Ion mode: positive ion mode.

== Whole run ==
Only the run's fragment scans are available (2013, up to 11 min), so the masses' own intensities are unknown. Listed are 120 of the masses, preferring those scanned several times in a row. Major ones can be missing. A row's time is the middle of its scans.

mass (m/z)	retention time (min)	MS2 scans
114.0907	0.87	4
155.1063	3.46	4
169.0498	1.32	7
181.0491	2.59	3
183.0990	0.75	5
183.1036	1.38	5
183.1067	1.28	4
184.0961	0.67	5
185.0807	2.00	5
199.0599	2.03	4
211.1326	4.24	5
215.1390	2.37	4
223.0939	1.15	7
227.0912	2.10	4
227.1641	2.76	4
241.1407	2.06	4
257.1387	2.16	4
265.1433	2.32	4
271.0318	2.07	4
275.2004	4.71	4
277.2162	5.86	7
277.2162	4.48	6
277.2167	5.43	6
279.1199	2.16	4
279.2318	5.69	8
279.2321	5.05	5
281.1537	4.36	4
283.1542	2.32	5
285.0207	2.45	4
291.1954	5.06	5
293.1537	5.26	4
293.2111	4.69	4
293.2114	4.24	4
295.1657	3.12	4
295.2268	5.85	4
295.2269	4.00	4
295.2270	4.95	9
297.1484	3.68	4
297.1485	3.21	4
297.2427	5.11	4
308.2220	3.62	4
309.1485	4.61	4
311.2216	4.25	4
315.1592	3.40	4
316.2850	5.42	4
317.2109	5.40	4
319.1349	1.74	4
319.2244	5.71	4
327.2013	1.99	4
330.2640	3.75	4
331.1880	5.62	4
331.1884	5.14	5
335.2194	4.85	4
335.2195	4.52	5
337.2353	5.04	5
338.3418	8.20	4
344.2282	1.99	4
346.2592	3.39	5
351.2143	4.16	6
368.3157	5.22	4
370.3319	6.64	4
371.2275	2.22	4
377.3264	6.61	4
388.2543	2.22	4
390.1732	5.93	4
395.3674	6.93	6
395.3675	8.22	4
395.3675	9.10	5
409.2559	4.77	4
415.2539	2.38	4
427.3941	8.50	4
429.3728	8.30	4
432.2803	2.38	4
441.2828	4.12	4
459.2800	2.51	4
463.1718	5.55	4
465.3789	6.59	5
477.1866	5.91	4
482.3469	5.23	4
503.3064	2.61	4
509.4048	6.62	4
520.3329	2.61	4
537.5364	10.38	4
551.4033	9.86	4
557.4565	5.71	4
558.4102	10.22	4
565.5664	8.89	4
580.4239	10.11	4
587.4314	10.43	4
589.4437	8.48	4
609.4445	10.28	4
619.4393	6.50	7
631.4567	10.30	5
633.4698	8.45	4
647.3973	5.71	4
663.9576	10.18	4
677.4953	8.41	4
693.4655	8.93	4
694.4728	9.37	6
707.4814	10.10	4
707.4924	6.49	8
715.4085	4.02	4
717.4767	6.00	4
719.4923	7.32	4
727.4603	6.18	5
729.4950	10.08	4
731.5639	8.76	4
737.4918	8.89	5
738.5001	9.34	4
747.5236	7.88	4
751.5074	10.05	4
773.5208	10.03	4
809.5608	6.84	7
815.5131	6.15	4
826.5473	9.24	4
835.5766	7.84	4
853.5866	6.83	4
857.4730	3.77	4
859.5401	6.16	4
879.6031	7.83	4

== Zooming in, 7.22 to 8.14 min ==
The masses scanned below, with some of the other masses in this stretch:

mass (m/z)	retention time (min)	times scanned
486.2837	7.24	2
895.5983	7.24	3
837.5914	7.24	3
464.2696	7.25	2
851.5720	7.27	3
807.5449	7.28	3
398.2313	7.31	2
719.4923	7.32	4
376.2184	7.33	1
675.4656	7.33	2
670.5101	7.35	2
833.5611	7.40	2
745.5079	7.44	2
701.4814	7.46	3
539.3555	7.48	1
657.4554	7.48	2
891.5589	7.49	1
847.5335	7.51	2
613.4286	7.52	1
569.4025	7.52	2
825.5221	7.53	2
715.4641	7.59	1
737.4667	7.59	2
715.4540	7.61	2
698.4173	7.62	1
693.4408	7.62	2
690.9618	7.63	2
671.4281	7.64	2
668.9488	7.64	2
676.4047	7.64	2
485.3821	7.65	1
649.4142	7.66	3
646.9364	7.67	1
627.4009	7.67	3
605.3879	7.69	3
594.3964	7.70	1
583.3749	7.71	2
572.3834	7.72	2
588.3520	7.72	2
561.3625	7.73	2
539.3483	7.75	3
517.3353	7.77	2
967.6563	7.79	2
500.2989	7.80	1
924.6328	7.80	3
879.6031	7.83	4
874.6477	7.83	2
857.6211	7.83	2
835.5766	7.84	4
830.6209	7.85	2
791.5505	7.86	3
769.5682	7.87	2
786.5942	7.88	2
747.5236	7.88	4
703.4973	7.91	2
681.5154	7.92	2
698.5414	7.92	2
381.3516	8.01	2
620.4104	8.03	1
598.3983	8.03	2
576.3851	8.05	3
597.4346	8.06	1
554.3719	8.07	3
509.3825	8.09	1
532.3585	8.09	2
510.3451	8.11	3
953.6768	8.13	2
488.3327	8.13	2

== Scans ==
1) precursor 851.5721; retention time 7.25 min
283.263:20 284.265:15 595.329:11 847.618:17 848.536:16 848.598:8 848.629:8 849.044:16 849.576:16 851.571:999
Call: Ion formula probably C42H84NaO15+. This ion alone may not settle the call.

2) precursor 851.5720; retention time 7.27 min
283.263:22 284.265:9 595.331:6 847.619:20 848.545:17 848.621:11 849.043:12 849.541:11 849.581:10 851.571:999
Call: Ion formula probably C42H84NaO15+. This ion alone may not settle the call.

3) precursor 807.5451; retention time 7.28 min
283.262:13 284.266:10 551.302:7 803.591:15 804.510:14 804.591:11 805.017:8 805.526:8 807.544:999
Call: Ion formula probably C40H80NaO14+. This ion alone may not settle the call.

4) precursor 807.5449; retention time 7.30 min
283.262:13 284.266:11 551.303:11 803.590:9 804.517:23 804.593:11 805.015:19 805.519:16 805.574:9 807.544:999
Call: Ion formula probably C40H80NaO14+. This ion alone may not settle the call.

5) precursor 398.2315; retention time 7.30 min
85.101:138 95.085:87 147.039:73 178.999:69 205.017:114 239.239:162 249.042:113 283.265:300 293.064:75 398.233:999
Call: By mass alone: 95.085 C7H11+, 85.101 C6H13+.

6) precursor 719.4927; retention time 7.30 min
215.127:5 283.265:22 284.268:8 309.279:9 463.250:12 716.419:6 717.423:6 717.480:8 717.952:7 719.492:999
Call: Ion formula probably C36H72NaO12+. This scan alone may not settle the call.

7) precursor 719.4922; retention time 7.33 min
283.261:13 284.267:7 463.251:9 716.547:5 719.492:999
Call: Ion formula probably C36H72NaO12+. This scan alone may not settle the call.
Candidates for C36H72O12 [M+Na]+, with the chance of each:
CCCCCCCCCCCCCCCC(=O)OCCOCCOCCOCCOCCOCCOCCOCCOCCOCCO 0.26
not listed 0.74
Peak formulas, by exact mass:
283.261: C18H35O2+
463.251: C20H40NaO10+
719.492: precursor

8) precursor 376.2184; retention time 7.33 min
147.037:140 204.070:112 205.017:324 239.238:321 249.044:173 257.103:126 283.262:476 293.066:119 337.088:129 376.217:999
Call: No confident match or formula.

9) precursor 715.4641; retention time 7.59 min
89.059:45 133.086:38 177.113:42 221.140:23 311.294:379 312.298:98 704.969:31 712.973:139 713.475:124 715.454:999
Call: By mass alone: 133.086 C6H13O3+, 89.059 C4H9O2+.

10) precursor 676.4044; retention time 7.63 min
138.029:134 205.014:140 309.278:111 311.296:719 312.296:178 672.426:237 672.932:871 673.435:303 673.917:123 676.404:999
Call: By mass alone: 138.029 C5H4N3O2+.

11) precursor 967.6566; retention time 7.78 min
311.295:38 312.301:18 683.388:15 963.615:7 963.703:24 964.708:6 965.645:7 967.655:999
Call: Ion formula probably C48H96NaO17+. This ion alone may not settle the call.

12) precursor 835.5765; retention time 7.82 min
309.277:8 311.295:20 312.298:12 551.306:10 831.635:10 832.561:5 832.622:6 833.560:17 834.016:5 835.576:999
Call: Composition C42H84NaO14+; not identified further. This ion alone may not settle the call.

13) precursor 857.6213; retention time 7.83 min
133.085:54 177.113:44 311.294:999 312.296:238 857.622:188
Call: Ion formula probably C44H89O15+. This ion alone may not settle the call.

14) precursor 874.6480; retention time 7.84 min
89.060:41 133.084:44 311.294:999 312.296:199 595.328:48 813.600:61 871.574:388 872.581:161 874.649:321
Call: Ion formula probably C44H92NO15+.
Candidates for C44H88O15 [M+NH4]+, with the chance of each:
CCCCCCCCCCCCCCCCCC(=O)OCCOCCOCCOCCOCCOCCOCCOCCOCCOCCOCCOCCOCCO (in silico) 0.19
not listed 0.81
Peak formulas, by exact mass:
89.060: C4H9O2+
311.294: C20H39O2+
874.649: precursor

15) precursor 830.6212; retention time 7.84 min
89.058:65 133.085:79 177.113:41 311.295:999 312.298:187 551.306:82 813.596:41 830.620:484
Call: Ion formula probably C42H88NO14+. This scan alone may not settle the call.

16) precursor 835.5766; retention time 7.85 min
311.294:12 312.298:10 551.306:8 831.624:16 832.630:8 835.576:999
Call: Ion formula probably C42H84NaO14+. This ion alone may not settle the call.

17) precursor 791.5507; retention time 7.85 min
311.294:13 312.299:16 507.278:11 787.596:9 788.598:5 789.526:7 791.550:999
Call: Ion formula probably C40H80NaO13+. This ion alone may not settle the call.

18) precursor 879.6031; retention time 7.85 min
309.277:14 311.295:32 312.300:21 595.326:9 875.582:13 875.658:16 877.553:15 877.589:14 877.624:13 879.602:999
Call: Ion formula probably C44H88NaO15+. This ion alone may not settle the call.

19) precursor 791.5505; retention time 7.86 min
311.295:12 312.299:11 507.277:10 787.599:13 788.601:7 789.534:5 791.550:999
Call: Ion formula probably C41H80N2O10P+. This scan alone may not settle the call.

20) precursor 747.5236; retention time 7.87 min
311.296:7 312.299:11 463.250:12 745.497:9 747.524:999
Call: Ion formula probably C38H76NaO12+. This scan alone may not settle the call.

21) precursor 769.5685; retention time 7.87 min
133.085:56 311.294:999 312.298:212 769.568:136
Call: [M+H]+ of C40H80O13; a weak lead is CCCCCCCCCCCCCCCCCC(=O)OCCOCCOCCOCCOCCOCCOCCOCCOCCOCCOCCO or something close to it.
Peak formulas, by exact mass:
133.085: C6H13O3+
311.294: C20H39O2+
769.568: precursor

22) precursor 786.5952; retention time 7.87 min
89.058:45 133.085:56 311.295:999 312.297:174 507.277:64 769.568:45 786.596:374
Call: Comes out with scan 21, and together they fit one molecule, C40H80O13, as [M+H]+ there and [M+NH4]+ here. The ion is then C40H84NO13+.

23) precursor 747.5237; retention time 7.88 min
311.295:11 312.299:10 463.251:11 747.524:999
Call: Ion formula probably C38H76NaO12+. This scan alone may not settle the call.

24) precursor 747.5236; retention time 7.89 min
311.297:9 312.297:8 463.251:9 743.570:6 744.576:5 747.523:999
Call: [M+Na]+ of C38H76O12; a weak lead is CCCCCCCCCCCCCCCCCC(=O)OCCOCCOCCOCCOCCOCCOCCOCCOCCOCCO or something close to it.

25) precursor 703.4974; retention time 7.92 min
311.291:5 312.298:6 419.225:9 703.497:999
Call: Ion formula probably C36H72NaO11+. This scan alone may not settle the call.

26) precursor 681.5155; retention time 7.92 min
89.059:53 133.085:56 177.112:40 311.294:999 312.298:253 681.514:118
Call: Composition C36H73O11+; not identified further.

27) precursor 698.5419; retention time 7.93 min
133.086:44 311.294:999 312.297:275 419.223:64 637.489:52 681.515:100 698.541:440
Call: Likely CCCCCCCCCCCCCCCCCC(=O)OCCOCCOCCOCCOCCOCCOCCOCCOCCO or a close isomer (C36H72O11, [M+NH4]+). Class: Fatty Acyls.
Peak formulas, by exact mass:
133.086: C6H13O3+
311.294: C20H39O2+
681.515: C36H73O11+ (loss of NH3)
698.541: precursor

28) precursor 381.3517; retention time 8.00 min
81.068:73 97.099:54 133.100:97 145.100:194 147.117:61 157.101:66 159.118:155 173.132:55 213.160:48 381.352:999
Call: Composition C28H45+; not identified further. This scan alone may not settle the call.

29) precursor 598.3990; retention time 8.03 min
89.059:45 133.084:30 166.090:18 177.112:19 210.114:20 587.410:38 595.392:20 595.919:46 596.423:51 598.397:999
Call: By mass alone: 89.059 C4H9O2+. Often a marker: 89.059 (polyethylene glycol unit); isomers are possible.

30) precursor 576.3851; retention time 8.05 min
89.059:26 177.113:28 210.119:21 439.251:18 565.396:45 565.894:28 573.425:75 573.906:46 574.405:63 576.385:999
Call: By mass alone: 89.059 C4H9O2+. Often a marker: 89.059 (polyethylene glycol unit); isomers are possible.

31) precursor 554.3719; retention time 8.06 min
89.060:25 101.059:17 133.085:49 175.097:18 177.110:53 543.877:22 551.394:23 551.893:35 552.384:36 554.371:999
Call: By mass alone: 133.085 C6H13O3+, 89.060 C4H9O2+. Often a marker: 133.085 (polyethylene glycol unit), 89.060 (polyethylene glycol unit); isomers are possible.

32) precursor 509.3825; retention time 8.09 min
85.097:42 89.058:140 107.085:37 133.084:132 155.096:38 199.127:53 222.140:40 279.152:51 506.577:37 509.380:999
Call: Ion formula probably C30H53O6+.

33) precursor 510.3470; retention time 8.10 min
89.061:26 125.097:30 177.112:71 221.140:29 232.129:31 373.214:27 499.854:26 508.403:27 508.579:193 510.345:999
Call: Ion formula probably C25H54NO5P2+. This scan alone may not settle the call.

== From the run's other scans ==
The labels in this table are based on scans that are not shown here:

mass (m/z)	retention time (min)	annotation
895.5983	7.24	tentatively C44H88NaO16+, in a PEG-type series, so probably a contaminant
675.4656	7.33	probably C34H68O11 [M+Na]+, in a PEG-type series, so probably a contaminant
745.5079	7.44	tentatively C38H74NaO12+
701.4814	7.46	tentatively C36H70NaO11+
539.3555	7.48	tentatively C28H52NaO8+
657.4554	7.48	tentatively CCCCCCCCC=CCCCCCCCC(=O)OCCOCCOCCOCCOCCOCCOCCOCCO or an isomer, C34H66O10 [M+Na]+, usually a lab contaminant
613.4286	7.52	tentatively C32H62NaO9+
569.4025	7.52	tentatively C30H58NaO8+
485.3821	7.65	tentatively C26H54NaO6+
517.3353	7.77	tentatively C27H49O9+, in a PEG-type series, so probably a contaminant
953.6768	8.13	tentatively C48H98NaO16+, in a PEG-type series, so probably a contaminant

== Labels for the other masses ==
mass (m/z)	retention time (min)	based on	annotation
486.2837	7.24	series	likely an ethoxylated polymer, one of a series 44.026 Da apart in neutral mass
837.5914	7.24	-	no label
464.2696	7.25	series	likely an ethoxylated polymer, one of a series 44.026 Da apart in neutral mass
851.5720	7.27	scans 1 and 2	tentatively C42H84NaO15+, in a PEG-type series, so probably a contaminant
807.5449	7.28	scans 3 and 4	tentatively C40H80NaO14+, in a PEG-type series, so probably a contaminant
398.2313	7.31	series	likely an ethoxylated polymer, one of a series 44.026 Da apart in neutral mass
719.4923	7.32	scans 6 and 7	tentatively C36H72NaO12+, in a PEG-type series, so probably a contaminant
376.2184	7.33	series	likely an ethoxylated polymer, one of a series 44.026 Da apart in neutral mass
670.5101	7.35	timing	probably [M+NH4]+ of the molecule that gives 675.4656 (C34H68O11), in a PEG-type series, so probably a contaminant
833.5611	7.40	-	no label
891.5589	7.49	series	likely an ethoxylated polymer, one of a series 44.026 Da apart in neutral mass
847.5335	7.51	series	likely an ethoxylated polymer, one of a series 44.026 Da apart in neutral mass
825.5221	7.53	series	likely an ethoxylated polymer, one of a series 44.026 Da apart in neutral mass
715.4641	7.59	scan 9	no label
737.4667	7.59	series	likely an ethoxylated polymer, one of a series 44.026 Da apart in neutral mass
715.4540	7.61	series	likely an ethoxylated polymer, one of a series 44.026 Da apart in neutral mass
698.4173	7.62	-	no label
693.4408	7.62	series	likely an ethoxylated polymer, one of a series 44.026 Da apart in neutral mass
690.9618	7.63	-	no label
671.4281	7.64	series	likely an ethoxylated polymer, one of a series 44.026 Da apart in neutral mass
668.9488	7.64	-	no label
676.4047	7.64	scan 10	no label
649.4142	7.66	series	likely an ethoxylated polymer, one of a series 44.026 Da apart in neutral mass
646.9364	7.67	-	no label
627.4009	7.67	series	likely an ethoxylated polymer, one of a series 44.026 Da apart in neutral mass
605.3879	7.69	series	likely an ethoxylated polymer, one of a series 44.026 Da apart in neutral mass
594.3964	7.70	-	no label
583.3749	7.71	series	likely an ethoxylated polymer, one of a series 44.026 Da apart in neutral mass
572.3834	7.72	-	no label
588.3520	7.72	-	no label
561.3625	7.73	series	likely an ethoxylated polymer, one of a series 44.026 Da apart in neutral mass
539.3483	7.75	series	likely an ethoxylated polymer, one of a series 44.026 Da apart in neutral mass
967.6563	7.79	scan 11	tentatively C48H96NaO17+
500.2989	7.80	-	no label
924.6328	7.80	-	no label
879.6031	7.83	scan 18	tentatively C44H88NaO15+
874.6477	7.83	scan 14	tentatively C44H92NO15+
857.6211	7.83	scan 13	tentatively C44H89O15+
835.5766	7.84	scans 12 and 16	probably C42H84NaO14+
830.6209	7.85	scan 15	tentatively C42H88NO14+
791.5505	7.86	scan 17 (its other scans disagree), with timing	probably [M+Na]+ of the molecule that gives 769.5682 (C40H80O13), usually a lab contaminant
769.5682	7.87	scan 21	tentatively CCCCCCCCCCCCCCCCCC(=O)OCCOCCOCCOCCOCCOCCOCCOCCOCCOCCOCCO or an isomer, C40H80O13 [M+H]+, usually a lab contaminant
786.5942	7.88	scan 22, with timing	probably [M+NH4]+ of the molecule that gives 769.5682 (C40H80O13), usually a lab contaminant
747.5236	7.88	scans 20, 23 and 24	tentatively CCCCCCCCCCCCCCCCCC(=O)OCCOCCOCCOCCOCCOCCOCCOCCOCCOCCO or an isomer, C38H76O12 [M+Na]+, usually a lab contaminant
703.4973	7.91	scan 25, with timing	probably [M+Na]+ of the molecule that gives 698.5414 (C36H72O11), usually a lab contaminant
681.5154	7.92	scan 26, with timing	probably [M+H]+ of the molecule that gives 698.5414 (C36H72O11), usually a lab contaminant
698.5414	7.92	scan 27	likely CCCCCCCCCCCCCCCCCC(=O)OCCOCCOCCOCCOCCOCCOCCOCCOCCO or an isomer, C36H72O11 [M+NH4]+, usually a lab contaminant
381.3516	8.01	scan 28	probably C28H45+
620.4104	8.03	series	likely an ethoxylated polymer, one of a series 44.026 Da apart in neutral mass
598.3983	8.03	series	likely an ethoxylated polymer, one of a series 44.026 Da apart in neutral mass
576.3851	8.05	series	likely an ethoxylated polymer, one of a series 44.026 Da apart in neutral mass
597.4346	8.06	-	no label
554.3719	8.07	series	likely an ethoxylated polymer, one of a series 44.026 Da apart in neutral mass
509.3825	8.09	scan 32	tentatively C30H53O6+
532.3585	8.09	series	likely an ethoxylated polymer, one of a series 44.026 Da apart in neutral mass
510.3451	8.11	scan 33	tentatively C25H54NO5P2+, in a PEG-type series, so probably a contaminant
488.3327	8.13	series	likely an ethoxylated polymer, one of a series 44.026 Da apart in neutral mass

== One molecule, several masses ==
- At 7.33 min, 2 masses probably come from one molecule, C34H68O11, in a PEG-type series, so probably a contaminant: 675.4656 [M+Na]+ and 670.5101 [M+NH4]+.
- At 7.87 min, 3 masses probably come from one molecule, tentatively CCCCCCCCCCCCCCCCCC(=O)OCCOCCOCCOCCOCCOCCOCCOCCOCCOCCOCCO or an isomer (C40H80O13), usually a lab contaminant: 769.5682 [M+H]+, 791.5505 [M+Na]+ and 786.5942 [M+NH4]+.
- At 7.92 min, 3 masses probably come from one molecule, likely CCCCCCCCCCCCCCCCCC(=O)OCCOCCOCCOCCOCCOCCOCCOCCOCCO or an isomer (C36H72O11), usually a lab contaminant: 698.5414 [M+NH4]+, 681.5154 [M+H]+ and 703.4973 [M+Na]+.